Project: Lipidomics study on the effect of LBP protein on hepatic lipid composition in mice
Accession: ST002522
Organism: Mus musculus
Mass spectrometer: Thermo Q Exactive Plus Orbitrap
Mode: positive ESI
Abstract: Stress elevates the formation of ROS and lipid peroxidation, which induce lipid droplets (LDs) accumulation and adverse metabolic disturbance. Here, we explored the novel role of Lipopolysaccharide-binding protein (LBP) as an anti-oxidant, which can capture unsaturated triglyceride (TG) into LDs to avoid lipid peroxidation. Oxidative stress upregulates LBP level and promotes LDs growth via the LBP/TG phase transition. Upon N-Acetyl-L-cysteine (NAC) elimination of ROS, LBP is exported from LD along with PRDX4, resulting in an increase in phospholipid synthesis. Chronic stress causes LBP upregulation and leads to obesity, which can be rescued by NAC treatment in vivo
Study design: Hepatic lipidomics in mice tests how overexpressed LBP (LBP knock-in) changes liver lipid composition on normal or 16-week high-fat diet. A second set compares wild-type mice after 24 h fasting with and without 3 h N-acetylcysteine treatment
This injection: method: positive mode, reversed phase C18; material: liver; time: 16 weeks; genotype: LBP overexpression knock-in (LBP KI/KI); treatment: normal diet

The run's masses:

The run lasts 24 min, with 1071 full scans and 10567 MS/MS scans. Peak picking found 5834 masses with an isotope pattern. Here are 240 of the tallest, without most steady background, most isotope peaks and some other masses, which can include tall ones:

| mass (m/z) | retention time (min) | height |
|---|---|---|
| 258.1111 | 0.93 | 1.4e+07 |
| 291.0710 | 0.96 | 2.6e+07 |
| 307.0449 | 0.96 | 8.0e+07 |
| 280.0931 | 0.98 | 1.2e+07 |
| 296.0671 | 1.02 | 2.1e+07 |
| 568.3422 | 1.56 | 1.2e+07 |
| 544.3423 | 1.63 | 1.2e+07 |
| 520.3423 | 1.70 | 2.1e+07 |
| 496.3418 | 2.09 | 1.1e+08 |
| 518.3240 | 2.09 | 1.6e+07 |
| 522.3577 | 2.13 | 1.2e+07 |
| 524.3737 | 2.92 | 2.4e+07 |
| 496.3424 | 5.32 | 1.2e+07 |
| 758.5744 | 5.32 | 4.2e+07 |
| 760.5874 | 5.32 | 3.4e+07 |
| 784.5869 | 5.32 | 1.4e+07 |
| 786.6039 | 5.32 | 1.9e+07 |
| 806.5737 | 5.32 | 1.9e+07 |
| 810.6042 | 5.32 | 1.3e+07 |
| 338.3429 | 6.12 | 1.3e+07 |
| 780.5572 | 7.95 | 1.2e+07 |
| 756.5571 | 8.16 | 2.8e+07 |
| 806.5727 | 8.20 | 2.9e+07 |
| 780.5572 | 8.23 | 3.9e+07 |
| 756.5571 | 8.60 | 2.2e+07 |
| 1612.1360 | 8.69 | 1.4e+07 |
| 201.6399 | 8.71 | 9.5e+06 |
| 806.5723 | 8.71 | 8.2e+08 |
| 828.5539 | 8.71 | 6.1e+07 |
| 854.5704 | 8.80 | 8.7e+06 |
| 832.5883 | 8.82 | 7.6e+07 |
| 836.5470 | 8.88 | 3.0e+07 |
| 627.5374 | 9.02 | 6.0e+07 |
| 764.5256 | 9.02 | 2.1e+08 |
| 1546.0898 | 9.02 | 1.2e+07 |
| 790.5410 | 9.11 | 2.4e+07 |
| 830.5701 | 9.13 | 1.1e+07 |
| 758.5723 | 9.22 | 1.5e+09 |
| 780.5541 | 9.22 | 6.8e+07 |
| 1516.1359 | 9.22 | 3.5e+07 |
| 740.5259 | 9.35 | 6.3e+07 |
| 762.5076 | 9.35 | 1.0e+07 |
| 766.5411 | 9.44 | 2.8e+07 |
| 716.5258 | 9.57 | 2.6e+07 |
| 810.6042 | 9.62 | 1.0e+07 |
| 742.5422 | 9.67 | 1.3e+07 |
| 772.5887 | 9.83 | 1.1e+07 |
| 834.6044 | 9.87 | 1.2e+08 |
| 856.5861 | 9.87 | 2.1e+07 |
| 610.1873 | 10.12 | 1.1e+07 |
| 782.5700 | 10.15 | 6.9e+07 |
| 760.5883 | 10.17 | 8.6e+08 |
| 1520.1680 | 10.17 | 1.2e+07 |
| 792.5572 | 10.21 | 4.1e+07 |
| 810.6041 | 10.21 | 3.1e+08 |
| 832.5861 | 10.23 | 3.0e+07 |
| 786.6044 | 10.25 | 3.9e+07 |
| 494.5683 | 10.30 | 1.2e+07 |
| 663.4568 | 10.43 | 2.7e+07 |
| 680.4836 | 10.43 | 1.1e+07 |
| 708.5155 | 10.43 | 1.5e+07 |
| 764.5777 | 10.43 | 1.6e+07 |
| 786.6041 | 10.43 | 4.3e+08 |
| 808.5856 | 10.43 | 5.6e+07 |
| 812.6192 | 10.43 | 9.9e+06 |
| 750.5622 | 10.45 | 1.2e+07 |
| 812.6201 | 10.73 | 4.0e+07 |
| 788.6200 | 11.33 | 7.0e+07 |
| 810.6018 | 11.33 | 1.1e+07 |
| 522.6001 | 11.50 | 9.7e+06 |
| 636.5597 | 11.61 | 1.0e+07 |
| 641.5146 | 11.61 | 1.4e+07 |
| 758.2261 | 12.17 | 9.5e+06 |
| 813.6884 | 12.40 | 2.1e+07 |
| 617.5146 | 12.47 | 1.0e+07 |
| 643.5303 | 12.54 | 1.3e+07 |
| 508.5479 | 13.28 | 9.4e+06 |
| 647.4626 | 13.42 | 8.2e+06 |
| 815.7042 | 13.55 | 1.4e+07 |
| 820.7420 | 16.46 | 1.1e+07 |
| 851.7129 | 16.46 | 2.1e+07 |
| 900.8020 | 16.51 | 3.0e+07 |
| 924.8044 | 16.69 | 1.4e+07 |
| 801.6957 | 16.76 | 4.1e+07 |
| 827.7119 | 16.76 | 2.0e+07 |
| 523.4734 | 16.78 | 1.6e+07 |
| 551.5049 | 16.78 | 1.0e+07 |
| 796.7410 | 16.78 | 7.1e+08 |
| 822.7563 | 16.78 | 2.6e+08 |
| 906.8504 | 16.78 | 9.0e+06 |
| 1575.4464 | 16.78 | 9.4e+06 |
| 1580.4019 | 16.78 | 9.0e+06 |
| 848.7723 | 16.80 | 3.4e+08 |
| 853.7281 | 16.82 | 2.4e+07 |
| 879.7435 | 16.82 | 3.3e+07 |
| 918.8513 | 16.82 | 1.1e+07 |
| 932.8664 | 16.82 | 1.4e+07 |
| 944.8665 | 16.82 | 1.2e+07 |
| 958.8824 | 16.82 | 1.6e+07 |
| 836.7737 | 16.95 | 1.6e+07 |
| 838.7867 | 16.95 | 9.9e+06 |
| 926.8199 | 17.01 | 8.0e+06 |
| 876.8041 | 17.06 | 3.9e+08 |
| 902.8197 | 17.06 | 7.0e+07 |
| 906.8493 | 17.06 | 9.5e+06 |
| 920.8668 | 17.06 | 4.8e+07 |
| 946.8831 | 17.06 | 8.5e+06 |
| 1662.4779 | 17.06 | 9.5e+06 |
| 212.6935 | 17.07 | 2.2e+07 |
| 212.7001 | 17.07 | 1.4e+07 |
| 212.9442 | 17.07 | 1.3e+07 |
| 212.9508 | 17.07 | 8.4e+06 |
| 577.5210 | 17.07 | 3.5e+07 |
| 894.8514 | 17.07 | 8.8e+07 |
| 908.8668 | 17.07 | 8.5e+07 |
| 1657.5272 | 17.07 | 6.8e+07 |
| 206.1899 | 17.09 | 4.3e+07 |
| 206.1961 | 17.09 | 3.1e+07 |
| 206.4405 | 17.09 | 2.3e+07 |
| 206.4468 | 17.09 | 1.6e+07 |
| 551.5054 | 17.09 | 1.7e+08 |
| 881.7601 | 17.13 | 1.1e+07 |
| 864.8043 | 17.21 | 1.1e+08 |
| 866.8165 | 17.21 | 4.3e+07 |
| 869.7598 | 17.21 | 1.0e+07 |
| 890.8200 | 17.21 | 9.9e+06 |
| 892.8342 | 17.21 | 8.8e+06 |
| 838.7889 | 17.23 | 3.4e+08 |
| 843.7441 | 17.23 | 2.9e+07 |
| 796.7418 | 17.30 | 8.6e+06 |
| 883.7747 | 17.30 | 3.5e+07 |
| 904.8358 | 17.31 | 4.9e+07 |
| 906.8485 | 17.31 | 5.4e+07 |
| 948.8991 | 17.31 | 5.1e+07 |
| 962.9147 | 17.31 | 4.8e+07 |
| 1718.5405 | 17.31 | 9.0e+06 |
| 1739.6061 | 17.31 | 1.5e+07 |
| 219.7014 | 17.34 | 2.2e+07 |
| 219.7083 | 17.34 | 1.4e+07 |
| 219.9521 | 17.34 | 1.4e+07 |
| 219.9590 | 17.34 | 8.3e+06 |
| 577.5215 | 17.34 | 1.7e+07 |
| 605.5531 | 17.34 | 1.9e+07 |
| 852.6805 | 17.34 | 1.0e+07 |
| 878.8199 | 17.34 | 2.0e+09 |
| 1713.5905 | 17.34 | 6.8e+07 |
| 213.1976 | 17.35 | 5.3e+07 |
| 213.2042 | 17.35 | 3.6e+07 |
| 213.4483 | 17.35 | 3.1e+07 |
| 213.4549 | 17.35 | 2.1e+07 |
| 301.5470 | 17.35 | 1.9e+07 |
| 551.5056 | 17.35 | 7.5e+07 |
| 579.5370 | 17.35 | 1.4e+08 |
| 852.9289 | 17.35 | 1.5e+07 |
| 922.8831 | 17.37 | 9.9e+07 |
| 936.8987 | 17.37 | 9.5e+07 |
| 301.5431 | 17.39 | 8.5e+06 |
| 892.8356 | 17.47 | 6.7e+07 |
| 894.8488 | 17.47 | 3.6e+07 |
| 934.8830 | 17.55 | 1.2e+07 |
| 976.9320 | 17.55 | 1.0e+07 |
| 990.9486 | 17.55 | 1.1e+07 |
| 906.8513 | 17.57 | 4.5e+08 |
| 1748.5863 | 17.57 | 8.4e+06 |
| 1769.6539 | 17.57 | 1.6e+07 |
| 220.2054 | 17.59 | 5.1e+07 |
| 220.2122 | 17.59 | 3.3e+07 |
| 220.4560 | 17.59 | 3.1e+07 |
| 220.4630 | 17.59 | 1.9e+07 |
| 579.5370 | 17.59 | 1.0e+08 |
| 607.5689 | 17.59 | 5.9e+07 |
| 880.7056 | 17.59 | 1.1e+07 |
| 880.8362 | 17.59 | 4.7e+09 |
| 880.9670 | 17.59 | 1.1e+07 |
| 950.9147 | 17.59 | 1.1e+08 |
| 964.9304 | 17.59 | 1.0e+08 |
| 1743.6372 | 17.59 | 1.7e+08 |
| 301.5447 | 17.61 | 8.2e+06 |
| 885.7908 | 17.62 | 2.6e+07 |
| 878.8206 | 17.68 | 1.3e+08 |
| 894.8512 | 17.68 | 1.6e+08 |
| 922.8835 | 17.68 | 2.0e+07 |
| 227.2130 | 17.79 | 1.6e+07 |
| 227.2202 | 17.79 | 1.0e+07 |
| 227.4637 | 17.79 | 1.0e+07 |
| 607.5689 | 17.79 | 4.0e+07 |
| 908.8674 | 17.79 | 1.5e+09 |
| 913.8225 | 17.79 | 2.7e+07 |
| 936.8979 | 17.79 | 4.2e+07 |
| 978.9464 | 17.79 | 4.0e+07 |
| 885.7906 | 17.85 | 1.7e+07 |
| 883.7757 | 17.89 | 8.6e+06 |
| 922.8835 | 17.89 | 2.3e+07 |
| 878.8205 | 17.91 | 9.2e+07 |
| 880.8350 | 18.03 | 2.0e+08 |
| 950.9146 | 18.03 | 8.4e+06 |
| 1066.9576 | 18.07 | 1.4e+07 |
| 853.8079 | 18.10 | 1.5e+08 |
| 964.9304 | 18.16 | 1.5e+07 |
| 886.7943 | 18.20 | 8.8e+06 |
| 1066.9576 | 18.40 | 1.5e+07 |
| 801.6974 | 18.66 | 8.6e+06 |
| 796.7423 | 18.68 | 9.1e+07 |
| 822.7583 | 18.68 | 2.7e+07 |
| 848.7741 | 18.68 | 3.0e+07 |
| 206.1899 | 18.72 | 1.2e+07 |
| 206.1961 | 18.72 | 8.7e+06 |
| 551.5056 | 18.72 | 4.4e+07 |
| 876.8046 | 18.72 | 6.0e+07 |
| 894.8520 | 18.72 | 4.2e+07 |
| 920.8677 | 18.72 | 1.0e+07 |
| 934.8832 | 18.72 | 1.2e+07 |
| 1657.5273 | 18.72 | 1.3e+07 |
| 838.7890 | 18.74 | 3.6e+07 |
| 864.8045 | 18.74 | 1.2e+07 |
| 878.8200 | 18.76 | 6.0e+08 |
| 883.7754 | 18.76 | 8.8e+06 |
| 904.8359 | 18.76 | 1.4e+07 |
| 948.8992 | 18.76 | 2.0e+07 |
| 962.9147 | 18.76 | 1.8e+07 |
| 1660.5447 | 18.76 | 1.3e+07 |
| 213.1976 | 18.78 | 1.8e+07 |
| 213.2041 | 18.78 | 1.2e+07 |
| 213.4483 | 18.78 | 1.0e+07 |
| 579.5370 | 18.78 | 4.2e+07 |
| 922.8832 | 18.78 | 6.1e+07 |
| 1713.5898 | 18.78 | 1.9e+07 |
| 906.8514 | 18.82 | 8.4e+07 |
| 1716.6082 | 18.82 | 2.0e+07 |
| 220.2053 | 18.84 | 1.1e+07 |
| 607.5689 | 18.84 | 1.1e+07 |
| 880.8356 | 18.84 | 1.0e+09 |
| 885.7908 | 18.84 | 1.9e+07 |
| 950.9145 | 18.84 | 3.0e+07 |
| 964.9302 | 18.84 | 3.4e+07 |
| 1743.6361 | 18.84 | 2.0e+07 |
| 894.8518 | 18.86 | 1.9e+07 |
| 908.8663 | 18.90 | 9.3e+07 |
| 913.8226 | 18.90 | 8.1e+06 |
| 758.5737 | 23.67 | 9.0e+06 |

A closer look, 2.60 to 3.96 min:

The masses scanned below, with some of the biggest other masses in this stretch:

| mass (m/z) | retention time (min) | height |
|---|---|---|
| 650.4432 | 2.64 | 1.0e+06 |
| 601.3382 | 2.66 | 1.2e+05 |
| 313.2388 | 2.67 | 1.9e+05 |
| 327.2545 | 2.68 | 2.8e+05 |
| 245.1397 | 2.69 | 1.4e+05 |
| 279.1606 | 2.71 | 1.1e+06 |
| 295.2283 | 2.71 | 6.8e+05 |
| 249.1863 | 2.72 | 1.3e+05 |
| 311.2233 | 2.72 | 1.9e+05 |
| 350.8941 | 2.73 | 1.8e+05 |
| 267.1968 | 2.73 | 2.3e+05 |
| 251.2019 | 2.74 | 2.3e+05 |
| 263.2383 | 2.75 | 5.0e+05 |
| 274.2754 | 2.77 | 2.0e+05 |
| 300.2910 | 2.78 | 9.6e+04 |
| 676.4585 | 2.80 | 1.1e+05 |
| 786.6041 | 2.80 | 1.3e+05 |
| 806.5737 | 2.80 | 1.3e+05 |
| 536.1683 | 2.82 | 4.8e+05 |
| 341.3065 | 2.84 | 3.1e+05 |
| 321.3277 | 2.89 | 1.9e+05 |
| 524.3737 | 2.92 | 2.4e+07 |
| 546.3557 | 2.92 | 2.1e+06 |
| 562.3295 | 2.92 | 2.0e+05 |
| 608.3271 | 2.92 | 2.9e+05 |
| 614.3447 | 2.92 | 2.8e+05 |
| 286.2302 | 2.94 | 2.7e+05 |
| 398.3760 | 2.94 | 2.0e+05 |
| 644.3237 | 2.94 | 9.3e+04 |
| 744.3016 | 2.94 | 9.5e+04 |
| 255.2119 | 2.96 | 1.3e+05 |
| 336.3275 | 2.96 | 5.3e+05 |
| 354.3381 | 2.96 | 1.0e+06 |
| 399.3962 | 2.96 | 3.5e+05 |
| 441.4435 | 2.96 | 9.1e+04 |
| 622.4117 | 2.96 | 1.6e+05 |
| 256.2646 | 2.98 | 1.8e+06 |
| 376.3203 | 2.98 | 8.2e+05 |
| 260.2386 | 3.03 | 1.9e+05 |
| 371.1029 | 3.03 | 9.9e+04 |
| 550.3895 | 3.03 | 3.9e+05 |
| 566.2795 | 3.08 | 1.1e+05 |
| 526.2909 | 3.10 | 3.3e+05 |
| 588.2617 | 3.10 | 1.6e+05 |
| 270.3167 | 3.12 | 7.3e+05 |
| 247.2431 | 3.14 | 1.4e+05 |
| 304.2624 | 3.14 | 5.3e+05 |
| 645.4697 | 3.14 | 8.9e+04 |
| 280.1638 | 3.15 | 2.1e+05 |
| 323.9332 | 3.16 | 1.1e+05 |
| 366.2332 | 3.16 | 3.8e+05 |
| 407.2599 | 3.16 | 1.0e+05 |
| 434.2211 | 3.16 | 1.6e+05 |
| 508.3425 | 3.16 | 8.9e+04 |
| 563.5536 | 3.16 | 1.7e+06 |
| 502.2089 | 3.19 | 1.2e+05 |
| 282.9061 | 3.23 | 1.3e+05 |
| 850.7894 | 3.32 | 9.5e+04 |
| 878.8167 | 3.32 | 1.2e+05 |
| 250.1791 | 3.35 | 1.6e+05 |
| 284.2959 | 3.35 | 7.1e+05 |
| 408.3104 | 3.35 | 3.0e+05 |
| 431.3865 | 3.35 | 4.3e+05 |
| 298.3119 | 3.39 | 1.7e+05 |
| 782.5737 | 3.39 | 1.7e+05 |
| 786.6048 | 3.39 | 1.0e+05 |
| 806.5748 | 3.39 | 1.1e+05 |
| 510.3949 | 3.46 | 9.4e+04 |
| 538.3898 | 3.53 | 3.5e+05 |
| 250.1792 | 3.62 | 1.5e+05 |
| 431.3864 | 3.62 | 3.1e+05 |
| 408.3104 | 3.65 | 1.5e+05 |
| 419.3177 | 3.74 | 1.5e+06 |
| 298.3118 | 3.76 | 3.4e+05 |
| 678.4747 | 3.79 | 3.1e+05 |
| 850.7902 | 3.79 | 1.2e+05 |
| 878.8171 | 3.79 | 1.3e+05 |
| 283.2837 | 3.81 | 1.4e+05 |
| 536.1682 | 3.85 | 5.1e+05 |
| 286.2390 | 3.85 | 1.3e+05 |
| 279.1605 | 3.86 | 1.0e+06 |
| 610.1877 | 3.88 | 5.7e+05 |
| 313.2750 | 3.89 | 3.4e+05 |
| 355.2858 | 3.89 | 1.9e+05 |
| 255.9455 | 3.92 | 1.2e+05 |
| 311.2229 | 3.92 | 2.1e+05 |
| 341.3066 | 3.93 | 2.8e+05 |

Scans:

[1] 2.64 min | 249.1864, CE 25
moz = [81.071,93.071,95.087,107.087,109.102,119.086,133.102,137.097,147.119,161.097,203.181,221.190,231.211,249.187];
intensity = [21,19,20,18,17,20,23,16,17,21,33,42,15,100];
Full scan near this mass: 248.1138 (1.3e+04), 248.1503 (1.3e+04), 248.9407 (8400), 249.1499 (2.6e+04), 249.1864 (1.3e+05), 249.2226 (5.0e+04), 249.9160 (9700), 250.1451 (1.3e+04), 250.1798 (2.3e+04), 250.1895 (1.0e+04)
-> The ion is C16H25O2+. Estimated probability 1.00.
Assigned peaks: 81.071 = C6H9+ | 93.071 = C7H9+ | 95.087 = C7H11+ | 107.087 = C8H11+ | 109.102 = C8H13+ | 119.086 = C9H11+ | 133.102 = C10H13+ | 137.097 = C9H13O+ | 147.119 = C11H15+ | 161.097 = C11H13O+ (loss of C5H12O) | 203.181 = C15H23+ (loss of CH2O2) | 249.187 = C16H25O2+ precursor

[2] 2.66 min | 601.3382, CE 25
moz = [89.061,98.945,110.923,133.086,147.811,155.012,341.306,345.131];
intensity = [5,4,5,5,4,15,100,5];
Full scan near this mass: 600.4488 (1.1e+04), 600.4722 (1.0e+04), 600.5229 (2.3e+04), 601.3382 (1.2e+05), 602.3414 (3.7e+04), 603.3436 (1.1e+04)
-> The ion is C27H54O12P+. This scan alone may not settle the call.

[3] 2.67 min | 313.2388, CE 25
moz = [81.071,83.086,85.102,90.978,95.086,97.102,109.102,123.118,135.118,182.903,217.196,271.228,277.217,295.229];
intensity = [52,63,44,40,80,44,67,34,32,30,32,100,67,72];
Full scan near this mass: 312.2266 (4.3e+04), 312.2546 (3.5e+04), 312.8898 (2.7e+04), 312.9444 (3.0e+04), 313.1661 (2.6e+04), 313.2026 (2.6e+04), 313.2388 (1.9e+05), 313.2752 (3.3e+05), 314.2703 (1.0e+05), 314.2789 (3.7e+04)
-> The ion is C18H33O4+. Estimated probability 0.99. The spectrum may be mixed.
Assigned peaks: 81.071 = C6H9+ | 83.086 = C6H11+ | 85.102 = C6H13+ | 95.086 = C7H11+ | 97.102 = C7H13+ | 109.102 = C8H13+ | 123.118 = C9H15+ | 135.118 = C10H15+ | 295.229 = C18H31O3+ (loss of H2O)

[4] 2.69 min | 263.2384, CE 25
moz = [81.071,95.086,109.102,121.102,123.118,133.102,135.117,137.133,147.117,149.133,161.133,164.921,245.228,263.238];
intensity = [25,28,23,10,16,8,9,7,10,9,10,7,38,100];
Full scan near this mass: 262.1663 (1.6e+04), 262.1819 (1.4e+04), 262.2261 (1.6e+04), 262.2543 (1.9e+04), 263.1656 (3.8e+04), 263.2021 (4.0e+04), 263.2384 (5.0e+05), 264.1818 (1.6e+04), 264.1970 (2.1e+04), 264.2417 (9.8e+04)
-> A weak lead: FA 18:2, C18H32O2, [M+H-H2O]+. Estimated probability 0.68.
Assigned peaks: 81.071 = C6H9+ | 95.086 = C7H11+ | 109.102 = C8H13+ | 121.102 = C9H13+ | 123.118 = C9H15+ | 133.102 = C10H13+ | 135.117 = C10H15+ | 137.133 = C10H17+ | 149.133 = C11H17+ | 161.133 = C12H17+ | 245.228 = C18H29+ (loss of H2O) | 263.238 = C18H31O+ precursor

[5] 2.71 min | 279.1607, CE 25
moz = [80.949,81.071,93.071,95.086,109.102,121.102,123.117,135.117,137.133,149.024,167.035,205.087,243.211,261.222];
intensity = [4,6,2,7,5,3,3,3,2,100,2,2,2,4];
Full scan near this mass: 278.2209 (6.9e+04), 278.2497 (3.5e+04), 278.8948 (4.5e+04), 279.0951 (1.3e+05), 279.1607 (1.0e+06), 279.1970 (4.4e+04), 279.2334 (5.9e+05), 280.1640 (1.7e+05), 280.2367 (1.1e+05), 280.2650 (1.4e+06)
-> Ion C16H23O4+, likely [M+H]+ of C16H22O4; structure open. Estimated probability 0.96.
Assigned peaks: 81.071 = C6H9+ | 95.086 = C7H11+ | 109.102 = C8H13+ | 149.024 = C8H5O3+

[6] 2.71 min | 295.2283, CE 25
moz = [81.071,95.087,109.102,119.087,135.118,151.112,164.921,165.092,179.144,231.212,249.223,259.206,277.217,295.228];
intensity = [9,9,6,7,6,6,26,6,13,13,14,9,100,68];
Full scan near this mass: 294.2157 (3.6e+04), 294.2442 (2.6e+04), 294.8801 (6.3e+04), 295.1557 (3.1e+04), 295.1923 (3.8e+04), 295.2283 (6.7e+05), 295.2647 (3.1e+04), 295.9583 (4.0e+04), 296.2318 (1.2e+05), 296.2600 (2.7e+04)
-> Ion C18H31O3+, likely [M+H]+ of C18H30O3; structure open.

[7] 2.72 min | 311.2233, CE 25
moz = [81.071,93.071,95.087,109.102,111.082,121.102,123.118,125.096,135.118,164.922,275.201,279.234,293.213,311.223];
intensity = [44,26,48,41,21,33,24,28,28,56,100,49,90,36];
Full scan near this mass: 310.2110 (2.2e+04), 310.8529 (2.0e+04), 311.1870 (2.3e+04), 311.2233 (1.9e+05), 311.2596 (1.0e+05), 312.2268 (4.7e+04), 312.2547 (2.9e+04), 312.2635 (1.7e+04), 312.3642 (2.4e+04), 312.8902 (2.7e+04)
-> The ion is C18H31O4+. Estimated probability 0.99.
Assigned peaks: 81.071 = C6H9+ | 93.071 = C7H9+ | 95.087 = C7H11+ | 109.102 = C8H13+ | 111.082 = C7H11O+ | 121.102 = C9H13+ | 123.118 = C9H15+ | 125.096 = C8H13O+ | 135.118 = C10H15+ | 293.213 = C18H29O3+ (loss of H2O) | 311.223 = C18H31O4+ precursor

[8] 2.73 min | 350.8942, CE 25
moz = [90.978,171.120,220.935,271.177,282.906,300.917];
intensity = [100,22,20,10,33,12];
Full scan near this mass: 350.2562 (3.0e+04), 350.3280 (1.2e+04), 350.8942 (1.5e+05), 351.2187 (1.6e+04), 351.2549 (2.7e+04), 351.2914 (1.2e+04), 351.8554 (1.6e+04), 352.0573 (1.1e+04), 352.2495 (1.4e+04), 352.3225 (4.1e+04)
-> Likely inorganic or metal-containing ion. Estimated probability 0.80.

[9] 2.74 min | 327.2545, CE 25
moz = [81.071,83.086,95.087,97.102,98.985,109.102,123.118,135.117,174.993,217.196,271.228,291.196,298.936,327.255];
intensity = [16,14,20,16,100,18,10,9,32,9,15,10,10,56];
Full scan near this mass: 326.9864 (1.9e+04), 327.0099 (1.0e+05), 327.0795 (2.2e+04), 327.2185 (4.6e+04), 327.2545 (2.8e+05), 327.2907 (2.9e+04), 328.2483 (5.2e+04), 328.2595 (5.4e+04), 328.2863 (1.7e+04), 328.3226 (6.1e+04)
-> The ion is C19H35O4+. This scan alone may not settle the call.

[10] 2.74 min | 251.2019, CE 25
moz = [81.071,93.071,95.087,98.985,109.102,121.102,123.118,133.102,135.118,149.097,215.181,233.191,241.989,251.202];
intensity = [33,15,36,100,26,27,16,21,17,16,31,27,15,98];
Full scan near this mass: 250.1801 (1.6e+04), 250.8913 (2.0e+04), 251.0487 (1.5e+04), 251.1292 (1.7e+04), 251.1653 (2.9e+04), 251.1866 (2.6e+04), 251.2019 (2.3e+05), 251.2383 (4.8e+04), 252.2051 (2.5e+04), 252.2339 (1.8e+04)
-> The ion is C16H27O2+. Estimated probability 1.00.
Assigned peaks: 81.071 = C6H9+ | 93.071 = C7H9+ | 95.087 = C7H11+ | 109.102 = C8H13+ | 121.102 = C9H13+ | 123.118 = C9H15+ | 133.102 = C10H13+ | 135.118 = C10H15+ | 149.097 = C10H13O+ | 215.181 = C16H23+ (loss of 2 H2O) | 233.191 = C16H25O+ (loss of H2O) | 251.202 = C16H27O2+ precursor

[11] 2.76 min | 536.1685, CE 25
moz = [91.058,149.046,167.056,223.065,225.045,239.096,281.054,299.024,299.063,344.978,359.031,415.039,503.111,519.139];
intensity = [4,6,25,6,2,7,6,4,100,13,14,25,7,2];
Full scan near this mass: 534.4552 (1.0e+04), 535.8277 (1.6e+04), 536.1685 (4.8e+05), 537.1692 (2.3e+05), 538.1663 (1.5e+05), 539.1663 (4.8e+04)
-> Likely siloxane background ion. Estimated probability 0.95.

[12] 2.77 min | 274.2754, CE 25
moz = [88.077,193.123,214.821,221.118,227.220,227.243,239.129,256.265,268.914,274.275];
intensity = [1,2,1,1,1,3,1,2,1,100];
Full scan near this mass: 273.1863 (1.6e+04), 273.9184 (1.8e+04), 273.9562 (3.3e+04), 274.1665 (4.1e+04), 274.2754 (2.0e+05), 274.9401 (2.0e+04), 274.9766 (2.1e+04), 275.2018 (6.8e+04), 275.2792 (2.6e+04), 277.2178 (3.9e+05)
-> The ion is C16H36NO2+.

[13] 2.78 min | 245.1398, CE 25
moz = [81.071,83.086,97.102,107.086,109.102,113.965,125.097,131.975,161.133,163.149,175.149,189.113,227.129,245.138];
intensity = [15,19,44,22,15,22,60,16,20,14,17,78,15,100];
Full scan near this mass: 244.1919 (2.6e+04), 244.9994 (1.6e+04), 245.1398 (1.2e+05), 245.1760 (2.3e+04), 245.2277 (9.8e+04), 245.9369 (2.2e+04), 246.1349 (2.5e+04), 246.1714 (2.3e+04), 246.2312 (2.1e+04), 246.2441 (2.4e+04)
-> Low-mass fragments fit 125.097 C8H13O+, 109.102 C8H13+, 107.086 C8H11+, 97.102 C7H13+, 83.086 C6H11+, 81.071 C6H9+. The spectrum may be mixed.

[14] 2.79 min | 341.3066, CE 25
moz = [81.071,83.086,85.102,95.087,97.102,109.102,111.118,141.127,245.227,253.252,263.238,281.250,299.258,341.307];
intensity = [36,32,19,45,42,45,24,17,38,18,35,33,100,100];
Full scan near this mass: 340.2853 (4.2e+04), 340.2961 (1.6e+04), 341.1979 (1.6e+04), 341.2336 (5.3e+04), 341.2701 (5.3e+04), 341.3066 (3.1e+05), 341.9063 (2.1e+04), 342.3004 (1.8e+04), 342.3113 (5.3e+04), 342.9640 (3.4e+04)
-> Ion C21H41O3+, likely [M+H]+ of C21H40O3; structure open. Estimated probability 0.82.
Assigned peaks: 81.071 = C6H9+ | 83.086 = C6H11+ | 85.102 = C6H13+ | 95.087 = C7H11+ | 97.102 = C7H13+ | 109.102 = C8H13+ | 111.118 = C8H15+ | 281.250 = C18H33O2+ (loss of C3H8O) | 341.307 = C21H41O3+ precursor

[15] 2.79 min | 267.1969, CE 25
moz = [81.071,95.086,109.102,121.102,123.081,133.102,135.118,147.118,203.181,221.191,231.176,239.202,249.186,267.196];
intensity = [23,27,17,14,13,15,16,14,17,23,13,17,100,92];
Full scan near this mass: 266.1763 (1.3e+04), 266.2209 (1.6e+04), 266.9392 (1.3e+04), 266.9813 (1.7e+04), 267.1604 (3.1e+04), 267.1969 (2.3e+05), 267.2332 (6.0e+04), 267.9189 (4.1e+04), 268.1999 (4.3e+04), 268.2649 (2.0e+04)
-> The ion is C16H27O3+. Estimated probability 1.00.
Assigned peaks: 81.071 = C6H9+ | 95.086 = C7H11+ | 109.102 = C8H13+ | 121.102 = C9H13+ | 123.081 = C8H11O+ | 133.102 = C10H13+ | 135.118 = C10H15+ | 147.118 = C11H15+ | 203.181 = C15H23+ (loss of CH2O2 + H2O) | 221.191 = C15H25O+ (loss of CH2O2) | 231.176 = C16H23O+ (loss of 2 H2O) | 239.202 = C15H27O2+ (loss of CO) | 267.196 = C16H27O3+ precursor

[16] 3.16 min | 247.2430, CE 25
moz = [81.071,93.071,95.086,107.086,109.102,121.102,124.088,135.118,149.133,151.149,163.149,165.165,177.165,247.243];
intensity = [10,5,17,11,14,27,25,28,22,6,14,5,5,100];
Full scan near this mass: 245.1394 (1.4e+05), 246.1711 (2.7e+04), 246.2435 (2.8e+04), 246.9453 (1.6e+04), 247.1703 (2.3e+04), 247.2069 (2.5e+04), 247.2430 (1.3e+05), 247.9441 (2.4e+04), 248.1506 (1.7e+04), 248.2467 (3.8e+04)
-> The ion is C18H31+. May be an in-source fragment. Estimated probability 1.00.
Assigned peaks: 81.071 = C6H9+ | 93.071 = C7H9+ | 95.086 = C7H11+ | 107.086 = C8H11+ | 109.102 = C8H13+ | 121.102 = C9H13+ | 135.118 = C10H15+ | 149.133 = C11H17+ (loss of C7H14) | 151.149 = C11H19+ (loss of C7H12) | 163.149 = C12H19+ (loss of C6H12) | 165.165 = C12H21+ (loss of C6H10) | 177.165 = C13H21+ (loss of C5H10) | 247.243 = C18H31+ precursor

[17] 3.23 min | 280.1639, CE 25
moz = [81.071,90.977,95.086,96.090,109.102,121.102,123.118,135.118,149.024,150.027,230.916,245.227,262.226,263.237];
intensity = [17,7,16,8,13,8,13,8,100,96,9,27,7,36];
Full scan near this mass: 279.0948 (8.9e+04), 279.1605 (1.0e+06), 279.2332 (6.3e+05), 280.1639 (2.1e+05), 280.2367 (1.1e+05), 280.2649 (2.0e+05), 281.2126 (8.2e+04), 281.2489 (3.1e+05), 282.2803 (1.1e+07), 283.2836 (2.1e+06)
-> Tentatively 2-O-butan-2-yl 1-O-butyl benzene-1,2-dicarboxylate, CCCCOC(=O)c1ccccc1C(=O)OC(C)CC or a related isomer (C16H22O4, [M+H]+). Estimated probability 0.51. Class: Benzene and substituted derivatives. The selected precursor is its M+1 isotope peak. The spectrum may be mixed.

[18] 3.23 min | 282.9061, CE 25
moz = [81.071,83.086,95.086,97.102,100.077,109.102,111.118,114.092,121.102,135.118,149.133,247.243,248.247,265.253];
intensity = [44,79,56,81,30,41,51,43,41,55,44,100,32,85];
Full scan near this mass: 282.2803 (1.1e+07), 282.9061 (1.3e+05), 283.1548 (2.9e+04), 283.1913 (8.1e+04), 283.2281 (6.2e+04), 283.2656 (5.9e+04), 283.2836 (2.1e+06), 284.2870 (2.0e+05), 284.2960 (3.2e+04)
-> Low-mass fragments fit 81.071 C6H9+. The spectrum may be mixed.

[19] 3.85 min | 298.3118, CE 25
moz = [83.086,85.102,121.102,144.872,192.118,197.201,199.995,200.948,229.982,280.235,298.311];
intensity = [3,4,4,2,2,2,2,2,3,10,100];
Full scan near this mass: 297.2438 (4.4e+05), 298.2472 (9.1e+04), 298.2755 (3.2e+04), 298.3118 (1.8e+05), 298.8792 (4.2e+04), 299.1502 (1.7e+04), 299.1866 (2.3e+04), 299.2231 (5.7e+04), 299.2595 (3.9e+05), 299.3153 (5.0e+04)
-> Best ion formula, uncertain: C19H40NO+.

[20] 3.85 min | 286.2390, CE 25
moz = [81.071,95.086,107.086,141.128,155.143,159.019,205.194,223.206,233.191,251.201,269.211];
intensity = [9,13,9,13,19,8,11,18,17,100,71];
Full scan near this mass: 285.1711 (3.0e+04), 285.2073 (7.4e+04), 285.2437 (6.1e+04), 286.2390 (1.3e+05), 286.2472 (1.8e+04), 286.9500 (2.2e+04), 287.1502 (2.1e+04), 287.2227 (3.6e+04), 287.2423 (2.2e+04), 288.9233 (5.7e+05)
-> Best ion formula, uncertain: C16H32NO3+. This scan alone may not settle the call.

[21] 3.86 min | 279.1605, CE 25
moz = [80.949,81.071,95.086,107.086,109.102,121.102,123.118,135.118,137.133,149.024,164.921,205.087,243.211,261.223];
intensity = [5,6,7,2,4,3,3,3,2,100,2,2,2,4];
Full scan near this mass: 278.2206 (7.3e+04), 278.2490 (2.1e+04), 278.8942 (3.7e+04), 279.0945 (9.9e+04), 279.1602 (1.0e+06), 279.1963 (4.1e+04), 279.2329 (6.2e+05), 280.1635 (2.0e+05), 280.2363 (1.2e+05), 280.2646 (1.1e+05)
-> Ion C16H23O4+, likely [M+H]+ of C16H22O4; structure open. Estimated probability 0.94. Class: Benzene and substituted derivatives.
Assigned peaks: 81.071 = C6H9+ | 95.086 = C7H11+ | 109.102 = C8H13+ | 149.024 = C8H5O3+

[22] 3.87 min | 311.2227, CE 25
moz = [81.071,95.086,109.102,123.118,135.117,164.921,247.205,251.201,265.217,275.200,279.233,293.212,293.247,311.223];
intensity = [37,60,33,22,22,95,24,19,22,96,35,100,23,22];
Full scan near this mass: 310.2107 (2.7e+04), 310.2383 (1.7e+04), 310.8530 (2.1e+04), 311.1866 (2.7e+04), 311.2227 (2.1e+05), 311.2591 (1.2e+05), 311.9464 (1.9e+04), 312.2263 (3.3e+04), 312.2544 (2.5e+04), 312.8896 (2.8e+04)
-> The ion is C18H31O4+. This scan alone may not settle the call.

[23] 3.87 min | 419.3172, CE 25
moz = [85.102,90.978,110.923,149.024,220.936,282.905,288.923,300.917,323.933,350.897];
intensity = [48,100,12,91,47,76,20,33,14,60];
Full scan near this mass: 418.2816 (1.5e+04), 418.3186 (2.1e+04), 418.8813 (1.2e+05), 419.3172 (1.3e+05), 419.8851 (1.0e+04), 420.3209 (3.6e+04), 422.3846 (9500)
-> The ion is C26H43O4+. Much of the strong signal is not assigned to this ion.

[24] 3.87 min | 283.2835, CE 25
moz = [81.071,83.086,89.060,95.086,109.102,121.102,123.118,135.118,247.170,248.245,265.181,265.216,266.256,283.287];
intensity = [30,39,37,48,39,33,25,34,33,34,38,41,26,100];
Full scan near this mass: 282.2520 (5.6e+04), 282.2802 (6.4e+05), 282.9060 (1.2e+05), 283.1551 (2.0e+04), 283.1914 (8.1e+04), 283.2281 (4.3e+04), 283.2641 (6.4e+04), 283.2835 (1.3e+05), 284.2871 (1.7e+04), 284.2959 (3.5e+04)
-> The ion is C18H36NO+. The selected precursor is its M+1 isotope peak. The spectrum may be mixed.

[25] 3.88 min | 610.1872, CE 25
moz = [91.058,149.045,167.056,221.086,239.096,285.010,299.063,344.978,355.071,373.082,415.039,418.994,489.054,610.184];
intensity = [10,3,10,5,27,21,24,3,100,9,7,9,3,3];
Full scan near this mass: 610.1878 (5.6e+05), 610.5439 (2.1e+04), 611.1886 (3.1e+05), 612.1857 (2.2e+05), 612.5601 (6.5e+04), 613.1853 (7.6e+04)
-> Likely siloxane background ion. Estimated probability 0.95.

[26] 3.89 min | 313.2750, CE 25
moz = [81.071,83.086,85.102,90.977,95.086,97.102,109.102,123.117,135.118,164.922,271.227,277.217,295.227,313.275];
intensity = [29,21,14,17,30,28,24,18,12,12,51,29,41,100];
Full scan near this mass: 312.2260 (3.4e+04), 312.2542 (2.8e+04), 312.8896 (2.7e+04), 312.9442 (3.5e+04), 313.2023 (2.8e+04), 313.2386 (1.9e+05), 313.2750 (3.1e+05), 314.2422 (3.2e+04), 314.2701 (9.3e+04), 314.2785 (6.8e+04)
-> The ion is C19H37O3+. May be an in-source fragment. Estimated probability 0.99. The spectrum may be mixed.
Assigned peaks: 81.071 = C6H9+ | 83.086 = C6H11+ | 85.102 = C6H13+ | 95.086 = C7H11+ | 97.102 = C7H13+ | 109.102 = C8H13+ | 123.117 = C9H15+ | 135.118 = C10H15+ | 313.275 = C19H37O3+ precursor

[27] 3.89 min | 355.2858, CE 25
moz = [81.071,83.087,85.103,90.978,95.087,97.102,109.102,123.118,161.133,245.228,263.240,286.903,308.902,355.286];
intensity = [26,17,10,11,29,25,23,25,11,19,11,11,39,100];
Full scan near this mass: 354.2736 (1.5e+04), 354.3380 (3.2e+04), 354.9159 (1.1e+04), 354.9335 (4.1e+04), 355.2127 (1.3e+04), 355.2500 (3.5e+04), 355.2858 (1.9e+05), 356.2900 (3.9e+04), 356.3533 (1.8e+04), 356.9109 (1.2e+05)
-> The ion is C21H39O4+. Estimated probability 0.99.
Assigned peaks: 81.071 = C6H9+ | 83.087 = C6H11+ | 85.103 = C6H13+ | 95.087 = C7H11+ | 97.102 = C7H13+ | 109.102 = C8H13+ | 123.118 = C9H15+ | 161.133 = C12H17+ | 245.228 = C18H29+ | 263.240 = C18H31O+ (loss of C3H8O3) | 355.286 = C21H39O4+ precursor

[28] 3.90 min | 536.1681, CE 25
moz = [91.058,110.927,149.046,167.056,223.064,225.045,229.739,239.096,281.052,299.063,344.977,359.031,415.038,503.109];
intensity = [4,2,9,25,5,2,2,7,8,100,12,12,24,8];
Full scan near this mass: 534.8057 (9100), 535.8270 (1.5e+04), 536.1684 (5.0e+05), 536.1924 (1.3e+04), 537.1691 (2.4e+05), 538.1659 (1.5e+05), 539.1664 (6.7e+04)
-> Likely siloxane background ion. Estimated probability 0.95.

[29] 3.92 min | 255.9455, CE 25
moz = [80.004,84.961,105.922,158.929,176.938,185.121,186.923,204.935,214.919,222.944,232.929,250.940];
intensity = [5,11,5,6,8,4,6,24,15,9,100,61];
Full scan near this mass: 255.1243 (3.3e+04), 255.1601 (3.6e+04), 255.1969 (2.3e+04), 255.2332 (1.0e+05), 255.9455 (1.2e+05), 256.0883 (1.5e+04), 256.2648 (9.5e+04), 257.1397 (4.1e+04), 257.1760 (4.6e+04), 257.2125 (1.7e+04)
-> Likely inorganic or metal-containing ion. Estimated probability 0.80. The spectrum may be mixed.

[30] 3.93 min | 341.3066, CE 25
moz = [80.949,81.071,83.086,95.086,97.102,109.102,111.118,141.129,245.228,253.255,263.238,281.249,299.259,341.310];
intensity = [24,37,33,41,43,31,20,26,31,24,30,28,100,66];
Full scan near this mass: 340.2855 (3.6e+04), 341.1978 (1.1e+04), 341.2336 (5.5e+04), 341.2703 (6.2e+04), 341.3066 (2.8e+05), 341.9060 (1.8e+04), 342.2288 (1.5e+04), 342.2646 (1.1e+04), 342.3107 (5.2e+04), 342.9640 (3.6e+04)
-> Ion C21H41O3+, likely [M+H]+ of C21H40O3; structure open. Estimated probability 0.83.
Assigned peaks: 81.071 = C6H9+ | 83.086 = C6H11+ | 95.086 = C7H11+ | 97.102 = C7H13+ | 109.102 = C8H13+ | 111.118 = C8H15+ | 141.129 = C9H17O+ | 245.228 = C18H29+ | 253.255 = C17H33O+ (loss of C4H8O2) | 263.238 = C18H31O+ | 281.249 = C18H33O2+ (loss of C3H8O) | 341.310 = C21H41O3+ precursor

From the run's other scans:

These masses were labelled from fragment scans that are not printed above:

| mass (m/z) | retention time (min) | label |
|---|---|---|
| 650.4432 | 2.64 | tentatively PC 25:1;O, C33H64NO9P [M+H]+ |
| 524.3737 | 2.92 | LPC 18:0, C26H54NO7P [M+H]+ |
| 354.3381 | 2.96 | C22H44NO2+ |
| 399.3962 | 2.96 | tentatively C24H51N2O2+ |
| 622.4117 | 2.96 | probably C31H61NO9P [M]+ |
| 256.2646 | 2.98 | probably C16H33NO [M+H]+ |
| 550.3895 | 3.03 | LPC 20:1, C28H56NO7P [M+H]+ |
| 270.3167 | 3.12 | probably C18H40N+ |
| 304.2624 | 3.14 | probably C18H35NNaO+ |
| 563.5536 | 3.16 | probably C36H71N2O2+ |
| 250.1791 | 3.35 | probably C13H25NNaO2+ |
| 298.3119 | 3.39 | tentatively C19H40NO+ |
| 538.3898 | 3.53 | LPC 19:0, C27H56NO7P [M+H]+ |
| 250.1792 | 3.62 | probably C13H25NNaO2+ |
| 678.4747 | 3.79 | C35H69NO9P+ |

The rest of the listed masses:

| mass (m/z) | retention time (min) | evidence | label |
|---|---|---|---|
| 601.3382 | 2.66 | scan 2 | probably C27H54O12P+ |
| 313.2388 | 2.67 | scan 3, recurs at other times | C18H33O4+ (the spectrum may be mixed) (perhaps background, or a peak's tail) |
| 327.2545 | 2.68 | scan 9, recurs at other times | probably C19H35O4+ (perhaps background, or a peak's tail) |
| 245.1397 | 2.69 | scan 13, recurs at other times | unlabelled (perhaps background, or a peak's tail) |
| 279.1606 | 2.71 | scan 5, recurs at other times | probably C16H22O4 [M+H]+ (perhaps background, or a peak's tail) |
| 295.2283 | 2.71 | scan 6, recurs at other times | probably C18H30O3 [M+H]+ (perhaps background, or a peak's tail) |
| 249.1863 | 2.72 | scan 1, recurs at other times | C16H25O2+ (perhaps background, or a peak's tail) |
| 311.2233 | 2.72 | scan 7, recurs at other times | C18H31O4+ (perhaps background, or a peak's tail) |
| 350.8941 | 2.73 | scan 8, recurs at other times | probably an inorganic or metal-containing ion (perhaps background, or a peak's tail) |
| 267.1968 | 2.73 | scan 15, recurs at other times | C16H27O3+ (perhaps background, or a peak's tail) |
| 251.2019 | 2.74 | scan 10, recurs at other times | C16H27O2+ (perhaps background, or a peak's tail) |
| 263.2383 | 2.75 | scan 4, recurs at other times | tentatively FA 18:2, C18H32O2 [M+H-H2O]+ (perhaps background, or a peak's tail) |
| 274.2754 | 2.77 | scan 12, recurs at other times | probably C16H36NO2+ (perhaps background, or a peak's tail) |
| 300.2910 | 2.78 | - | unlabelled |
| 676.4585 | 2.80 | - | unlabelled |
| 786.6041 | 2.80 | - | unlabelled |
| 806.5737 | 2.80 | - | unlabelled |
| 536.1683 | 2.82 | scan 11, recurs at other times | probably a siloxane background ion (perhaps background, or a peak's tail) |
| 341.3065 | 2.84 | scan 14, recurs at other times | probably C21H40O3 [M+H]+ (perhaps background, or a peak's tail) |
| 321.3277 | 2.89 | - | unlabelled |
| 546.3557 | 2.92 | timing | probably [M+Na]+ of the molecule that gives 524.3737 (LPC 18:0) |
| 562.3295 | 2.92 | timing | probably [M+K]+ of the molecule that gives 524.3737 (LPC 18:0) |
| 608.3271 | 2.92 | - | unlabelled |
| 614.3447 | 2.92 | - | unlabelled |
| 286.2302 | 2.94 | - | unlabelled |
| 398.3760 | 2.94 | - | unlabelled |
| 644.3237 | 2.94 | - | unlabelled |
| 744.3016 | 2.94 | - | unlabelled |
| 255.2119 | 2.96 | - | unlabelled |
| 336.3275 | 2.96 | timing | probably [M+H-H2O]+ of the molecule that gives 354.3381 (C22H43NO2) |
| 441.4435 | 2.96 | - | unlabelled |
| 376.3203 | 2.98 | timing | probably [M+Na]+ of the molecule that gives 354.3381 (C22H43NO2) |
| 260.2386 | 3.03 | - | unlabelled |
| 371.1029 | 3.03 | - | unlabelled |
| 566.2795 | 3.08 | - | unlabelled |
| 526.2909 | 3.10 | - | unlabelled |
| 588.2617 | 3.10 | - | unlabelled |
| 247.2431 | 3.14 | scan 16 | C18H31+ |
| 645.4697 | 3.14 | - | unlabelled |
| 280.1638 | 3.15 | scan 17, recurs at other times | perhaps an isotope peak of C16H23O4+ (perhaps background, or a peak's tail) |
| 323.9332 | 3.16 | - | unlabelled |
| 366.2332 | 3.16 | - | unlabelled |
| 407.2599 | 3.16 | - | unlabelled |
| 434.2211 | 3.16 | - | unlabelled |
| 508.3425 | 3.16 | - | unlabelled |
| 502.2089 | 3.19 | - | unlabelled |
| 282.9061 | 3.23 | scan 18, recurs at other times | unlabelled (perhaps background, or a peak's tail) |
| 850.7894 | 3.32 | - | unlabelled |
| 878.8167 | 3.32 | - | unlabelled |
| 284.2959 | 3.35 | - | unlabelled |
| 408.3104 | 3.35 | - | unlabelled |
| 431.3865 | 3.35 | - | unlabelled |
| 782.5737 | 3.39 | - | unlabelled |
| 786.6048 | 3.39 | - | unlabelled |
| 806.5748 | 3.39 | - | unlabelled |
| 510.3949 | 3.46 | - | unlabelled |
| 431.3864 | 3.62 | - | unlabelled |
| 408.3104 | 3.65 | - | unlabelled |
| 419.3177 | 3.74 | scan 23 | probably C26H43O4+ (the spectrum may be mixed) |
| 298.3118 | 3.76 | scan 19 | tentatively C19H40NO+ |
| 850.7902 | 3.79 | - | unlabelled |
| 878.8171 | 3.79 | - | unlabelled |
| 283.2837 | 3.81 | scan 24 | perhaps an isotope peak of C18H36NO+ |
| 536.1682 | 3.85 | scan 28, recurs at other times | probably a siloxane background ion (perhaps background, or a peak's tail) |
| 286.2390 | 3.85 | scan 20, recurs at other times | tentatively C16H32NO3+ (perhaps background, or a peak's tail) |
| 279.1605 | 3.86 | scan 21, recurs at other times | probably C16H22O4 [M+H]+ (perhaps background, or a peak's tail) |
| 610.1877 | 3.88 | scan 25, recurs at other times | probably a siloxane background ion (perhaps background, or a peak's tail) |
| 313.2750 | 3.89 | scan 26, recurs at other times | C19H37O3+ (the spectrum may be mixed) (perhaps background, or a peak's tail) |
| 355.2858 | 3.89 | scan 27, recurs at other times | C21H39O4+ (perhaps background, or a peak's tail) |
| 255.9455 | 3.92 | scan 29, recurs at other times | probably an inorganic or metal-containing ion (perhaps background, or a peak's tail) |
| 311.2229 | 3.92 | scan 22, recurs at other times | probably C18H31O4+ (perhaps background, or a peak's tail) |
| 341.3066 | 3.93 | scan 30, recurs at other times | probably C21H40O3 [M+H]+ (perhaps background, or a peak's tail) |

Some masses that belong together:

- At 2.92 min, 3 masses probably come from one molecule, LPC 18:0 (C26H54NO7P): 524.3737 [M+H]+, 546.3557 [M+Na]+ and 562.3295 [M+K]+.
- At 2.96 min, 3 masses probably come from one molecule, C22H43NO2: 354.3381 [M+H]+, 376.3203 [M+Na]+ and 336.3275 [M+H-H2O]+.